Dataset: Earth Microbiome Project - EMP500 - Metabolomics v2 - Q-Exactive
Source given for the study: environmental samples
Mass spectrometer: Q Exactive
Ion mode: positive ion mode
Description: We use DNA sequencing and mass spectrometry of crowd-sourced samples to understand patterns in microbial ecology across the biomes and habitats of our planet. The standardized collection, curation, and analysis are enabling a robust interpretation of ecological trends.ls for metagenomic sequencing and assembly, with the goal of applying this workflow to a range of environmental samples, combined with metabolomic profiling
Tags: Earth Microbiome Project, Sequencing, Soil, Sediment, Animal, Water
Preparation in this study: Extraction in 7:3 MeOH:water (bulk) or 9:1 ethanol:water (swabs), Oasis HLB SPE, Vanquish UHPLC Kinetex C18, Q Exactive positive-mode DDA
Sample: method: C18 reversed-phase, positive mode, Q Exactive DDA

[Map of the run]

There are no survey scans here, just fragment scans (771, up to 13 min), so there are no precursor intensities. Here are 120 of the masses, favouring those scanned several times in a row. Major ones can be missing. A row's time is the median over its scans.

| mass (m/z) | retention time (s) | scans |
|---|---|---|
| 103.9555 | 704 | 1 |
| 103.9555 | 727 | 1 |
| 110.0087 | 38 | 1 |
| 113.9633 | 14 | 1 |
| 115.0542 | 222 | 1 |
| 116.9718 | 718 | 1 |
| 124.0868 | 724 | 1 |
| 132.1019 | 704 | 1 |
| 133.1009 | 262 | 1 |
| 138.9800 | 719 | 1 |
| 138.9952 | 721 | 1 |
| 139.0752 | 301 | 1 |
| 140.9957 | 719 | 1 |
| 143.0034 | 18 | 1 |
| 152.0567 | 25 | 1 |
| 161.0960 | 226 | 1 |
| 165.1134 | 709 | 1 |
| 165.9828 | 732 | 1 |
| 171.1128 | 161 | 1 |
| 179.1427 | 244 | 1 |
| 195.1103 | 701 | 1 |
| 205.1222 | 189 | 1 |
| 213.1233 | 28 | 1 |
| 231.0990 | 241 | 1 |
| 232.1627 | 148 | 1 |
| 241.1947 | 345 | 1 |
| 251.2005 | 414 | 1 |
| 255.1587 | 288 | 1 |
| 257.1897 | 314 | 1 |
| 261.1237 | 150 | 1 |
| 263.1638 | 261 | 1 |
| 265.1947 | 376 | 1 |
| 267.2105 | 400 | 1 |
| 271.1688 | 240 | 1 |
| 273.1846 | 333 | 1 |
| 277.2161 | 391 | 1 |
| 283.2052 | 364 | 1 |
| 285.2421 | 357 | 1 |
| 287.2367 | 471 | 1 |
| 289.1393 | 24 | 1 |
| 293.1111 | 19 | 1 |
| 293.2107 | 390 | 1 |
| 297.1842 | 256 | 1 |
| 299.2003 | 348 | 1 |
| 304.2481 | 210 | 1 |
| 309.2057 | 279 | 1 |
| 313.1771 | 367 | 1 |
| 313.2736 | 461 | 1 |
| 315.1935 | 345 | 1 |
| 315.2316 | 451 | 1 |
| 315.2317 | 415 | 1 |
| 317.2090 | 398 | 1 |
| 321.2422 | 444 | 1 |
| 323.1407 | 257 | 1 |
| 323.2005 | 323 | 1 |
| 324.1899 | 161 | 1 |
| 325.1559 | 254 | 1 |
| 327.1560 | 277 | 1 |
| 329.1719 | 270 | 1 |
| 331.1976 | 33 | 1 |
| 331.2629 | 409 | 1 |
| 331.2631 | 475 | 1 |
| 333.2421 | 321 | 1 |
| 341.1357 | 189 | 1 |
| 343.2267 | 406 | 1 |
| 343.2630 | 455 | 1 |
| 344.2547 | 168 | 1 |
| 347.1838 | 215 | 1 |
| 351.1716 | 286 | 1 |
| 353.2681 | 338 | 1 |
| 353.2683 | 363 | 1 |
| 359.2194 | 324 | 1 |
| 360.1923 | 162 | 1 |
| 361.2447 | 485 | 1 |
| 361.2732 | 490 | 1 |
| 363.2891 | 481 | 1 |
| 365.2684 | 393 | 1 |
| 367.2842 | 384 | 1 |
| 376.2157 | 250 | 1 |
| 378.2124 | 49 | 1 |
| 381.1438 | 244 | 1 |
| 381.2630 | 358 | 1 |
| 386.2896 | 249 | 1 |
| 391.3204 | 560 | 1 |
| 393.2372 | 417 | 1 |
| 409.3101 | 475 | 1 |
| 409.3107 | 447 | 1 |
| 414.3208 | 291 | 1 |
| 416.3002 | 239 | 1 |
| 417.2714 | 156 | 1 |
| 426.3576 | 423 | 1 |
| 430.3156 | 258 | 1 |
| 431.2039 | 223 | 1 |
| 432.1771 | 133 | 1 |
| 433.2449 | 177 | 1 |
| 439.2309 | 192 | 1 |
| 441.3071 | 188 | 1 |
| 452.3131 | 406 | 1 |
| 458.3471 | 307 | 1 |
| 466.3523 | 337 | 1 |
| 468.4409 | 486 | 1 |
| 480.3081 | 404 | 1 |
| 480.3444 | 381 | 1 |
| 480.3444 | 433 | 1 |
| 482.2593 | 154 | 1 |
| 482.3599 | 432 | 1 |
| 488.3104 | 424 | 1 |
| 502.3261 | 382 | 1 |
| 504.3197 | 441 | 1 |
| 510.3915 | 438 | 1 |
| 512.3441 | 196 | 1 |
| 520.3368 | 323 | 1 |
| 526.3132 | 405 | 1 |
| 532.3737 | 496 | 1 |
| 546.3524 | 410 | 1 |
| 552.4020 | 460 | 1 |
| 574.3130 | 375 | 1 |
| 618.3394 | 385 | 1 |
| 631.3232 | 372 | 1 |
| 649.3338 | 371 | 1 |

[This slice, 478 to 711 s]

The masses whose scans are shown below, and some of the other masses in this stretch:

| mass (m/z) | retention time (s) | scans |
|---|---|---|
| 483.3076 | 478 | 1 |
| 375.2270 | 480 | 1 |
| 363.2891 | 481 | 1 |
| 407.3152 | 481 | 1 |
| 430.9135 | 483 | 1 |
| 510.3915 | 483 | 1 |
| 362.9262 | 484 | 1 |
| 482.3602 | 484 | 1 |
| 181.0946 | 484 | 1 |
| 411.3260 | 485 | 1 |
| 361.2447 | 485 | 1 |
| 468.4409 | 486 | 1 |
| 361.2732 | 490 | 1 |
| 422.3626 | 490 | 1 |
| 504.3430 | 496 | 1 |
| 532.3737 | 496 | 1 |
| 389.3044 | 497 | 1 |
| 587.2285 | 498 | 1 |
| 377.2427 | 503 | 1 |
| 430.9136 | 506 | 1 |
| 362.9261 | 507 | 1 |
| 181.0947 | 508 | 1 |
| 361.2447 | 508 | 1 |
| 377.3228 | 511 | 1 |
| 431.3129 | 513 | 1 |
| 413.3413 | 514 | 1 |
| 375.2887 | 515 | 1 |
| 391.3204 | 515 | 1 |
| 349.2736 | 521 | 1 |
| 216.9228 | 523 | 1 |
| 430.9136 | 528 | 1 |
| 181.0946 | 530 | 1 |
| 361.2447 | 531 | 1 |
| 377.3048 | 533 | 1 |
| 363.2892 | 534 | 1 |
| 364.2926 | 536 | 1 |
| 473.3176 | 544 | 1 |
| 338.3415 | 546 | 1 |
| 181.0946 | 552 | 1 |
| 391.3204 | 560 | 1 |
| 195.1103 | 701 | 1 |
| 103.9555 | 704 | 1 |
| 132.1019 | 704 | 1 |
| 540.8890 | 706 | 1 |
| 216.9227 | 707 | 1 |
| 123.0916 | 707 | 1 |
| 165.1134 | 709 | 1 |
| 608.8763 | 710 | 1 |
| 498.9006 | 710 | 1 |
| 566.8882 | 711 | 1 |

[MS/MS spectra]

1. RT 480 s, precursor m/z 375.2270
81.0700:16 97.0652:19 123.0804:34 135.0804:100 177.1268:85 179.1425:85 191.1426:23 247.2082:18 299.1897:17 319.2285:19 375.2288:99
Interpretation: Low-mass fragments fit 135.0804 C9H11O+, 123.0804 C8H11O+, 97.0652 C6H9O+, 81.0700 C6H9+.

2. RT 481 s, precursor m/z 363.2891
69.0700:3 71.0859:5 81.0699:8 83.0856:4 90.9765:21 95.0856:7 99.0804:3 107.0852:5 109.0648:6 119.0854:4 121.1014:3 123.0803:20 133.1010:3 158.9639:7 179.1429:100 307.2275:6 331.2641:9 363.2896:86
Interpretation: [M+H]+ of C23H38O3; a weak lead is methyl 11-(3,4-dimethyl-5-pentylfuran-2-yl)undec-10-enoate, CCCCCc1oc(C=CCCCCCCCCC(=O)OC)c(C)c1C or something close to it. Likely class: Fatty Acyls.
Candidates for C23H38O3 [M+H]+, with the chance of each: methyl 11-(3,4-dimethyl-5-pentylfuran-2-yl)undec-10-enoate, CCCCCc1oc(C=CCCCCCCCCC(=O)OC)c(C)c1C: 0.34; other: 0.66
Peak formulas, by exact mass: m/z 363.2896 C23H39O3+ (precursor); m/z 307.2275 C19H31O3+; m/z 179.1429 C12H19O+; m/z 123.0803 C8H11O+; m/z 109.0648 C7H9O+; m/z 107.0852 C8H11+; m/z 95.0856 C7H11+; m/z 81.0699 C6H9+; m/z 71.0859 C5H11+

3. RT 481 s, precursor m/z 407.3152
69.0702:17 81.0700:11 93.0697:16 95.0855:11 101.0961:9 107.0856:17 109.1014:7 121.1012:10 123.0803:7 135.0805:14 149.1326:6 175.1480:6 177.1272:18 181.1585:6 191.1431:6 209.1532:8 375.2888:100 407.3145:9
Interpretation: Composition C25H43O4+; not identified further.
Peak formulas, by exact mass: m/z 407.3145 C25H43O4+ (precursor); m/z 375.2888 C24H39O3+; m/z 209.1532 C13H21O2+; m/z 191.1431 C13H19O+; m/z 181.1585 C12H21O+; m/z 177.1272 C12H17O+; m/z 175.1480 C13H19+; m/z 149.1326 C11H17+; m/z 135.0805 C9H11O+; m/z 123.0803 C8H11O+; m/z 121.1012 C9H13+; m/z 109.1014 C8H13+; m/z 107.0856 C8H11+; m/z 101.0961 C6H13O+; m/z 95.0855 C7H11+; m/z 93.0697 C7H9+; m/z 81.0700 C6H9+; m/z 69.0702 C5H9+

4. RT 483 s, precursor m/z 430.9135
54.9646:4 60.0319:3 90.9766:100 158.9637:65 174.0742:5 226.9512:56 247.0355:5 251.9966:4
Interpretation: Reads as salt cluster ion.

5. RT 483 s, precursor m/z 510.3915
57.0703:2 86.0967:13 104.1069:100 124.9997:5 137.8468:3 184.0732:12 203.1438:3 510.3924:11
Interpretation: Likely the lipid LPC O-18:0 (C26H56NO6P, [M+H]+).
Peak formulas, by exact mass: m/z 510.3924 C26H57NO6P+ (precursor); m/z 184.0732 C5H15NO4P+; m/z 124.9997 C2H6O4P+; m/z 104.1069 C5H14NO+; m/z 86.0967 C5H12N+

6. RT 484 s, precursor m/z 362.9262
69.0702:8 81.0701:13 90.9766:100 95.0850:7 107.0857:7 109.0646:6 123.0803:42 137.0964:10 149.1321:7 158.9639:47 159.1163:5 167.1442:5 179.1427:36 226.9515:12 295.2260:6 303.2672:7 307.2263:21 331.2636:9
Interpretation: Reads as salt cluster ion.

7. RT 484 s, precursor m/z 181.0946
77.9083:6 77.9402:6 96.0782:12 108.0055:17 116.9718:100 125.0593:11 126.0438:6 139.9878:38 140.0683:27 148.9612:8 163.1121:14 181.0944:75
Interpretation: Ion formula probably C7H14N2NaO2+.

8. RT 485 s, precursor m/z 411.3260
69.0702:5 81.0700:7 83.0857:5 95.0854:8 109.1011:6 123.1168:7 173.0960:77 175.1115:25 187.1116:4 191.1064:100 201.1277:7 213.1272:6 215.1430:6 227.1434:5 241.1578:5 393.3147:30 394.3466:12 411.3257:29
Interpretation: Composition C28H43O2+; not identified further.
Peak formulas, by exact mass: m/z 411.3257 C28H43O2+ (precursor); m/z 393.3147 C28H41O+; m/z 241.1578 C17H21O+; m/z 227.1434 C16H19O+; m/z 215.1430 C15H19O+; m/z 213.1272 C15H17O+; m/z 201.1277 C14H17O+; m/z 191.1064 C12H15O2+; m/z 187.1116 C13H15O+; m/z 175.1115 C12H15O+; m/z 173.0960 C12H13O+; m/z 123.1168 C9H15+; m/z 109.1011 C8H13+; m/z 95.0854 C7H11+; m/z 83.0857 C6H11+; m/z 81.0700 C6H9+; m/z 69.0702 C5H9+

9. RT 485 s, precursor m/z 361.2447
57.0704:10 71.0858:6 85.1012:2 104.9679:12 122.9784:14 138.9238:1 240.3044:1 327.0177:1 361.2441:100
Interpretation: Low-mass fragments fit 85.1012 C6H13+, 71.0858 C5H11+.

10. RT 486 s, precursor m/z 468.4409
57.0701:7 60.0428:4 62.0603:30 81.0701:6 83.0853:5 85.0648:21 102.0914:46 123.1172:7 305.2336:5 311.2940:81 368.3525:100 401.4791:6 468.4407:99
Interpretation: [M+H]+ of C29H57NO3; probably CCCCCCCCCCCCCCCCCC(=O)OCCN1C(C)(C)CC(O)CC1(C)C or a near isomer.
Peak formulas, by exact mass: m/z 468.4407 C29H58NO3+ (precursor); m/z 368.3525 C23H46NO2+; m/z 311.2940 C20H39O2+; m/z 123.1172 C9H15+; m/z 102.0914 C5H12NO+; m/z 85.0648 C5H9O+; m/z 83.0853 C6H11+; m/z 81.0701 C6H9+; m/z 62.0603 C2H8NO+; m/z 57.0701 C4H9+

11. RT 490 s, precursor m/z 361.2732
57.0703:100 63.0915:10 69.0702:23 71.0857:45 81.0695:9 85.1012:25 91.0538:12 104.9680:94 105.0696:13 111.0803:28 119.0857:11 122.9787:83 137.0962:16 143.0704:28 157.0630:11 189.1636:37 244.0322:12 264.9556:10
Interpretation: Composition C23H37O3+; not identified further. A better scan would help confirm this.
Peak formulas, by exact mass: m/z 189.1636 C14H21+; m/z 143.0704 C7H11O3+; m/z 137.0962 C9H13O+; m/z 119.0857 C9H11+; m/z 111.0803 C7H11O+; m/z 105.0696 C8H9+; m/z 91.0538 C7H7+; m/z 85.1012 C6H13+; m/z 81.0695 C6H9+; m/z 71.0857 C5H11+; m/z 69.0702 C5H9+; m/z 57.0703 C4H9+

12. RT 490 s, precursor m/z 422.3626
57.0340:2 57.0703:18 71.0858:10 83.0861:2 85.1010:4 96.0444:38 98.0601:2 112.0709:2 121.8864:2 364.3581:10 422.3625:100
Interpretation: Composition C26H48NO3+; not identified further.
Peak formulas, by exact mass: m/z 422.3625 C26H48NO3+ (precursor); m/z 364.3581 C24H46NO+; m/z 98.0601 C5H8NO+; m/z 96.0444 C5H6NO+; m/z 85.1010 C6H13+; m/z 83.0861 C6H11+; m/z 71.0858 C5H11+; m/z 57.0703 C4H9+; m/z 57.0340 C3H5O+

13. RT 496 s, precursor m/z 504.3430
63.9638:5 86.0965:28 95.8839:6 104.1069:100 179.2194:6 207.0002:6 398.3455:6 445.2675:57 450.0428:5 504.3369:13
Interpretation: A weak lead: LPC O-16:0, C24H52NO6P, [M+Na]+.
Peak formulas, by exact mass: m/z 504.3369 C24H52NNaO6P+ (precursor); m/z 445.2675 C21H43NaO6P+; m/z 104.1069 C5H14NO+; m/z 86.0965 C5H12N+

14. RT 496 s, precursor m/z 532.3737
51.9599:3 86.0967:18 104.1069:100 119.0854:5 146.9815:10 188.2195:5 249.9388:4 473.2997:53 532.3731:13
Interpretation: Likely the lipid LPC O-18:0 (C26H56NO6P, [M+Na]+).
Peak formulas, by exact mass: m/z 532.3731 C26H56NNaO6P+ (precursor); m/z 473.2997 C23H47NaO6P+; m/z 146.9815 C2H5NaO4P+; m/z 119.0854 C9H11+; m/z 104.1069 C5H14NO+; m/z 86.0967 C5H12N+

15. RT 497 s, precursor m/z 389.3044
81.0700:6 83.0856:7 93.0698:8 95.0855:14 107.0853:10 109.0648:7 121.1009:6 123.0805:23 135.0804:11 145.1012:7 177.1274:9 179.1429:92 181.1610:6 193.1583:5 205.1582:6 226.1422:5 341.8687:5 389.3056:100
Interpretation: Composition C25H41O3+; not identified further.
Peak formulas, by exact mass: m/z 389.3056 C25H41O3+ (precursor); m/z 205.1582 C14H21O+; m/z 193.1583 C13H21O+; m/z 179.1429 C12H19O+; m/z 177.1274 C12H17O+; m/z 145.1012 C11H13+; m/z 135.0804 C9H11O+; m/z 123.0805 C8H11O+; m/z 121.1009 C9H13+; m/z 109.0648 C7H9O+; m/z 107.0853 C8H11+; m/z 95.0855 C7H11+; m/z 93.0698 C7H9+; m/z 83.0856 C6H11+; m/z 81.0700 C6H9+

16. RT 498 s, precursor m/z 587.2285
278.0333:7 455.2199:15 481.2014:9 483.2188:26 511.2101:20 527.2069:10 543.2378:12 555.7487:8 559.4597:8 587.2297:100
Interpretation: Ion formula probably C35H31N4O5+. A better scan would help confirm this.

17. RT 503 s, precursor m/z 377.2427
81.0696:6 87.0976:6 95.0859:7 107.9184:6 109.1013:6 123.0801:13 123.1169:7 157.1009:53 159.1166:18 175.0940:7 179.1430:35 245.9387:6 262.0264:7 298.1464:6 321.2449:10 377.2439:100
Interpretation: Ion formula probably C21H33N2O4+.
Peak formulas, by exact mass: m/z 377.2439 C21H33N2O4+ (precursor); m/z 179.1430 C12H19O+; m/z 159.1166 C12H15+; m/z 157.1009 C12H13+; m/z 123.1169 C9H15+; m/z 123.0801 C8H11O+; m/z 109.1013 C8H13+; m/z 95.0859 C7H11+; m/z 81.0696 C6H9+

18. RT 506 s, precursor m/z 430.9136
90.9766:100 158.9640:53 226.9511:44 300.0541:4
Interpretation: Reads as salt cluster ion.

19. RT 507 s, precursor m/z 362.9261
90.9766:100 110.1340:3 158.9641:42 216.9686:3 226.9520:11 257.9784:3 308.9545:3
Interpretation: Reads as salt cluster ion.

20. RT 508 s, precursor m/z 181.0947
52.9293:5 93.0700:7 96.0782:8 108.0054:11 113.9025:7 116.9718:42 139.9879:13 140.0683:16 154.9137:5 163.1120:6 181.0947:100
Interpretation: Ion formula probably C7H14N2NaO2+.

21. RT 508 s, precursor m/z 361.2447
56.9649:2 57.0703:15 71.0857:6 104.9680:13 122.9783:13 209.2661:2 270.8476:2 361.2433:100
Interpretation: Low-mass fragments fit 71.0857 C5H11+, 57.0703 C4H9+.

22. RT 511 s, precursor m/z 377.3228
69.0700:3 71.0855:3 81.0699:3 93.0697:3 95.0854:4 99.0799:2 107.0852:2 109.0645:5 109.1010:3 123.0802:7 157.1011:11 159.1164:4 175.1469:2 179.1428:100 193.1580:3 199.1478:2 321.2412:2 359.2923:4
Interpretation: Low-mass fragments fit 157.1011 C12H13+, 123.0802 C8H11O+.

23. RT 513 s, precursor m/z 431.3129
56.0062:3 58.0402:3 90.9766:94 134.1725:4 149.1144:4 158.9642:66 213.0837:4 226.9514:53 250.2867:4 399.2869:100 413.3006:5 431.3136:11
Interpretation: Composition C25H44NaO4+; not identified further. Another ion of the same compound would help confirm this. Some main peaks are unassigned, so the spectrum may be mixed.

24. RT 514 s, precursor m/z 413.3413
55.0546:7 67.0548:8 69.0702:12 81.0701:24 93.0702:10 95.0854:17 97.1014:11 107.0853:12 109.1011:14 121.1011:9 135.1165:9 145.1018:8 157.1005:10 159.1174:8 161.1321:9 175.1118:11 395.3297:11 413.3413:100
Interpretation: Composition C28H45O2+; not identified further.
Peak formulas, by exact mass: m/z 413.3413 C28H45O2+ (precursor); m/z 395.3297 C28H43O+; m/z 175.1118 C12H15O+; m/z 161.1321 C12H17+; m/z 159.1174 C12H15+; m/z 157.1005 C12H13+; m/z 145.1018 C11H13+; m/z 135.1165 C10H15+; m/z 121.1011 C9H13+; m/z 109.1011 C8H13+; m/z 107.0853 C8H11+; m/z 97.1014 C7H13+; m/z 95.0854 C7H11+; m/z 93.0702 C7H9+; m/z 81.0701 C6H9+; m/z 69.0702 C5H9+; m/z 67.0548 C5H7+; m/z 55.0546 C4H7+

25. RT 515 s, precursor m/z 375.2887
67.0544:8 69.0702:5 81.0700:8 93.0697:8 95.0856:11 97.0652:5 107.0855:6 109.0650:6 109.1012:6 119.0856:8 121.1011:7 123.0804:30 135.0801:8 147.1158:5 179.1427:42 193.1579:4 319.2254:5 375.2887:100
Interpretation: Composition C24H39O3+; not identified further.
Peak formulas, by exact mass: m/z 375.2887 C24H39O3+ (precursor); m/z 193.1579 C13H21O+; m/z 179.1427 C12H19O+; m/z 147.1158 C11H15+; m/z 135.0801 C9H11O+; m/z 123.0804 C8H11O+; m/z 121.1011 C9H13+; m/z 119.0856 C9H11+; m/z 109.1012 C8H13+; m/z 109.0650 C7H9O+; m/z 107.0855 C8H11+; m/z 97.0652 C6H9O+; m/z 95.0856 C7H11+; m/z 93.0697 C7H9+; m/z 81.0700 C6H9+; m/z 69.0702 C5H9+; m/z 67.0544 C5H7+

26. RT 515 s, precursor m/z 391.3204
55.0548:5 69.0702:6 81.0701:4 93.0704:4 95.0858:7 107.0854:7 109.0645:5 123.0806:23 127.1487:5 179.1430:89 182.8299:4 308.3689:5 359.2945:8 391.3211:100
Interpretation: Ion formula probably C25H43O3+.
Peak formulas, by exact mass: m/z 391.3211 C25H43O3+ (precursor); m/z 359.2945 C24H39O2+; m/z 179.1430 C12H19O+; m/z 127.1487 C9H19+; m/z 123.0806 C8H11O+; m/z 109.0645 C7H9O+; m/z 107.0854 C8H11+; m/z 95.0858 C7H11+; m/z 93.0704 C7H9+; m/z 81.0701 C6H9+; m/z 69.0702 C5H9+; m/z 55.0548 C4H7+

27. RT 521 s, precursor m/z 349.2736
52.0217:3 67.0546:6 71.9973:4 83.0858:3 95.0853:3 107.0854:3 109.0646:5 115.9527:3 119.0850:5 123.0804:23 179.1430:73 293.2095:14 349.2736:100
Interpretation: [M+H]+ of C22H36O3; a weak lead is 12,15-Epoxy-13,14-dimethyleicosa-10,12,14-trienoic acid, CCCCCc1oc(C=CCCCCCCCCC(=O)O)c(C)c1C or something close to it.
Candidates for C22H36O3 [M+H]+, with the chance of each: 12,15-Epoxy-13,14-dimethyleicosa-10,12,14-trienoic acid, CCCCCc1oc(C=CCCCCCCCCC(=O)O)c(C)c1C: 0.38; other: 0.62
Peak formulas, by exact mass: m/z 349.2736 C22H37O3+ (precursor); m/z 179.1430 C12H19O+; m/z 123.0804 C8H11O+; m/z 119.0850 C9H11+; m/z 109.0646 C7H9O+; m/z 107.0854 C8H11+; m/z 95.0853 C7H11+; m/z 83.0858 C6H11+; m/z 67.0546 C5H7+

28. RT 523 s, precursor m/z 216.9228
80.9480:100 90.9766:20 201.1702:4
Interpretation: Likely salt cluster ion: C2H2O4ClNa4+. A better scan would help confirm this.

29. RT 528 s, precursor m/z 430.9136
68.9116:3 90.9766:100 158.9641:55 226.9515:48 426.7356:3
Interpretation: Reads as salt cluster ion.

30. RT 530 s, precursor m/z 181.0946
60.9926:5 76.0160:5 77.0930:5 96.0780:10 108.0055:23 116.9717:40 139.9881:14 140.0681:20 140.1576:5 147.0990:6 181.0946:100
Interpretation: Ion formula probably C7H14N2NaO2+.

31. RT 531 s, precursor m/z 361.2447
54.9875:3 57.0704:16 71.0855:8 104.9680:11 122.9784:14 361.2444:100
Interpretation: Low-mass fragments fit 71.0855 C5H11+, 57.0704 C4H9+.

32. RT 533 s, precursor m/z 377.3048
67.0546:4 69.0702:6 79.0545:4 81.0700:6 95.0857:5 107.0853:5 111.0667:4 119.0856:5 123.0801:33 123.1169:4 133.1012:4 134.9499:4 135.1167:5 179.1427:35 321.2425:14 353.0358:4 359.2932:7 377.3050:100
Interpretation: Composition C24H41O3+; not identified further.
Peak formulas, by exact mass: m/z 377.3050 C24H41O3+ (precursor); m/z 359.2932 C24H39O2+; m/z 321.2425 C20H33O3+; m/z 179.1427 C12H19O+; m/z 135.1167 C10H15+; m/z 133.1012 C10H13+; m/z 123.1169 C9H15+; m/z 123.0801 C8H11O+; m/z 119.0856 C9H11+; m/z 107.0853 C8H11+; m/z 95.0857 C7H11+; m/z 81.0700 C6H9+; m/z 79.0545 C6H7+; m/z 69.0702 C5H9+; m/z 67.0546 C5H7+

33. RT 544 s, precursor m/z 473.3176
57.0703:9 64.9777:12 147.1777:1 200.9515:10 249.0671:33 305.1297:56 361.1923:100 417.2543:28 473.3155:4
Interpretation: Ion C29H46O3P+, likely [M+H]+ of C29H45O3P; structure open.
Candidates for C29H45O3P [M+H]+, with the chance of each: CC(C)(C)c1ccc(OP(C)(=O)Oc2ccc(C(C)(C)C)cc2C(C)(C)C)c(C(C)(C)C)c1: 0.25; bis(2,4-ditert-butylphenyl) methyl phosphite, COP(Oc1ccc(C(C)(C)C)cc1C(C)(C)C)Oc1ccc(C(C)(C)C)cc1C(C)(C)C: 0.14; Cc1cc(C(C)(C)C)c(OP(O)Oc2ccc(C(C)(C)C)cc2C(C)(C)C)c(C(C)(C)C)c1: 0.11; other: 0.50
Peak formulas, by exact mass: m/z 473.3155 C29H46O3P+ (precursor); m/z 417.2543 C25H38O3P+; m/z 361.1923 C21H30O3P+; m/z 305.1297 C17H22O3P+; m/z 249.0671 C13H14O3P+; m/z 57.0703 C4H9+

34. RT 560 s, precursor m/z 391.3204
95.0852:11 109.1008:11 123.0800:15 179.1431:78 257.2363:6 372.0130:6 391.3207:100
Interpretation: Ion formula probably C25H43O3+.
Peak formulas, by exact mass: m/z 391.3207 C25H43O3+ (precursor); m/z 179.1431 C12H19O+; m/z 123.0800 C8H11O+; m/z 109.1008 C8H13+; m/z 95.0852 C7H11+

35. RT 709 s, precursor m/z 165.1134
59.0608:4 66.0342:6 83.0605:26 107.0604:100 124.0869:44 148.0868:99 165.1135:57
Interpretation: Composition C8H13N4+; not identified further.
Peak formulas, by exact mass: m/z 165.1135 C8H13N4+ (precursor); m/z 148.0868 C8H10N3+; m/z 124.0869 C6H10N3+; m/z 107.0604 C6H7N2+; m/z 83.0605 C4H7N2+; m/z 66.0342 C4H4N+; m/z 59.0608 C2H7N2+

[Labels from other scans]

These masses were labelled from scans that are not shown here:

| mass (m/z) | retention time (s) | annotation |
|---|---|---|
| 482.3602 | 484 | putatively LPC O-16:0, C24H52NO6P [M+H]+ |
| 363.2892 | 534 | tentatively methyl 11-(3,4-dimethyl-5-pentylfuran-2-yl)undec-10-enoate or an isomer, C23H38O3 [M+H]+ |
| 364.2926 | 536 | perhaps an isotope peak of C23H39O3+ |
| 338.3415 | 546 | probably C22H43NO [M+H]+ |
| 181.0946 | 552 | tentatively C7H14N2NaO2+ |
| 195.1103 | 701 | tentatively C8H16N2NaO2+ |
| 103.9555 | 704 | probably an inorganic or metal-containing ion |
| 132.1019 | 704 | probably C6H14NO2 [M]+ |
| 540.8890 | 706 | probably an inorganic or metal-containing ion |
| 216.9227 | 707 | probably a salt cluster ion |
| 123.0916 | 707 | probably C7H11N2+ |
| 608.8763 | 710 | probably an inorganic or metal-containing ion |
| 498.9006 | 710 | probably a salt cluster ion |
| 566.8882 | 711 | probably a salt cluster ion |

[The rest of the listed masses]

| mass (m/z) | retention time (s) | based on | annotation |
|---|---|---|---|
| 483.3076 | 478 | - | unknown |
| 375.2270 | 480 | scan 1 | unknown |
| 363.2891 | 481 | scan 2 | tentatively methyl 11-(3,4-dimethyl-5-pentylfuran-2-yl)undec-10-enoate or an isomer, C23H38O3 [M+H]+ |
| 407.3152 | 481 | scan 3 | C25H43O4+ |
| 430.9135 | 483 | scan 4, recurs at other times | probably a salt cluster ion (perhaps background, or a peak's tail) |
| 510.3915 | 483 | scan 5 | likely LPC O-18:0, C26H56NO6P [M+H]+ |
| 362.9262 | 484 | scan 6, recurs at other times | probably a salt cluster ion (perhaps background, or a peak's tail) |
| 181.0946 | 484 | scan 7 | tentatively C7H14N2NaO2+ |
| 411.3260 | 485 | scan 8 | C28H43O2+ |
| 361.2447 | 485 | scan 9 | unknown |
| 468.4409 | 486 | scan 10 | likely CCCCCCCCCCCCCCCCCC(=O)OCCN1C(C)(C)CC(O)CC1(C)C or an isomer, C29H57NO3 [M+H]+, usually a lab contaminant |
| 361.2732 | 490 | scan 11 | probably C23H37O3+ |
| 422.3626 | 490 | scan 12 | C26H48NO3+ |
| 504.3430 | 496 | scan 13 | tentatively LPC O-16:0, C24H52NO6P [M+Na]+ |
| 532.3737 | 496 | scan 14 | likely LPC O-18:0, C26H56NO6P [M+Na]+ |
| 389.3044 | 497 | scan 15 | C25H41O3+ |
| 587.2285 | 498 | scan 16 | tentatively C35H31N4O5+ |
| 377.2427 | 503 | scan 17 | tentatively C21H33N2O4+ |
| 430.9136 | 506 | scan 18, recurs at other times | probably a salt cluster ion (perhaps background, or a peak's tail) |
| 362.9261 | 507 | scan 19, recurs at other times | probably a salt cluster ion (perhaps background, or a peak's tail) |
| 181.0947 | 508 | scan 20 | tentatively C7H14N2NaO2+ |
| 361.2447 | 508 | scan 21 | unknown |
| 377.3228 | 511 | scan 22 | unknown |
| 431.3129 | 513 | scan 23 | probably C25H44NaO4+ (the spectrum may be mixed) |
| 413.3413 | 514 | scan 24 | C28H45O2+ |
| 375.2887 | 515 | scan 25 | C24H39O3+ |
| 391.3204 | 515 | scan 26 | tentatively C25H43O3+ |
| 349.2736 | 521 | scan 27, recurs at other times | tentatively 12,15-Epoxy-13,14-dimethyleicosa-10,12,14-trienoic acid or an isomer, C22H36O3 [M+H]+ (perhaps background, or a peak's tail) |
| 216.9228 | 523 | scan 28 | probably a salt cluster ion |
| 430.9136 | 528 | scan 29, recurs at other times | probably a salt cluster ion (perhaps background, or a peak's tail) |
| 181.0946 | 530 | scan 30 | tentatively C7H14N2NaO2+ |
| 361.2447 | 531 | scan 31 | unknown |
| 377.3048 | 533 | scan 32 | C24H41O3+ |
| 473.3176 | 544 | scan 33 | probably C29H45O3P [M+H]+ |
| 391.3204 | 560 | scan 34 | tentatively C25H43O3+ |
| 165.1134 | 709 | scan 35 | C8H13N4+ |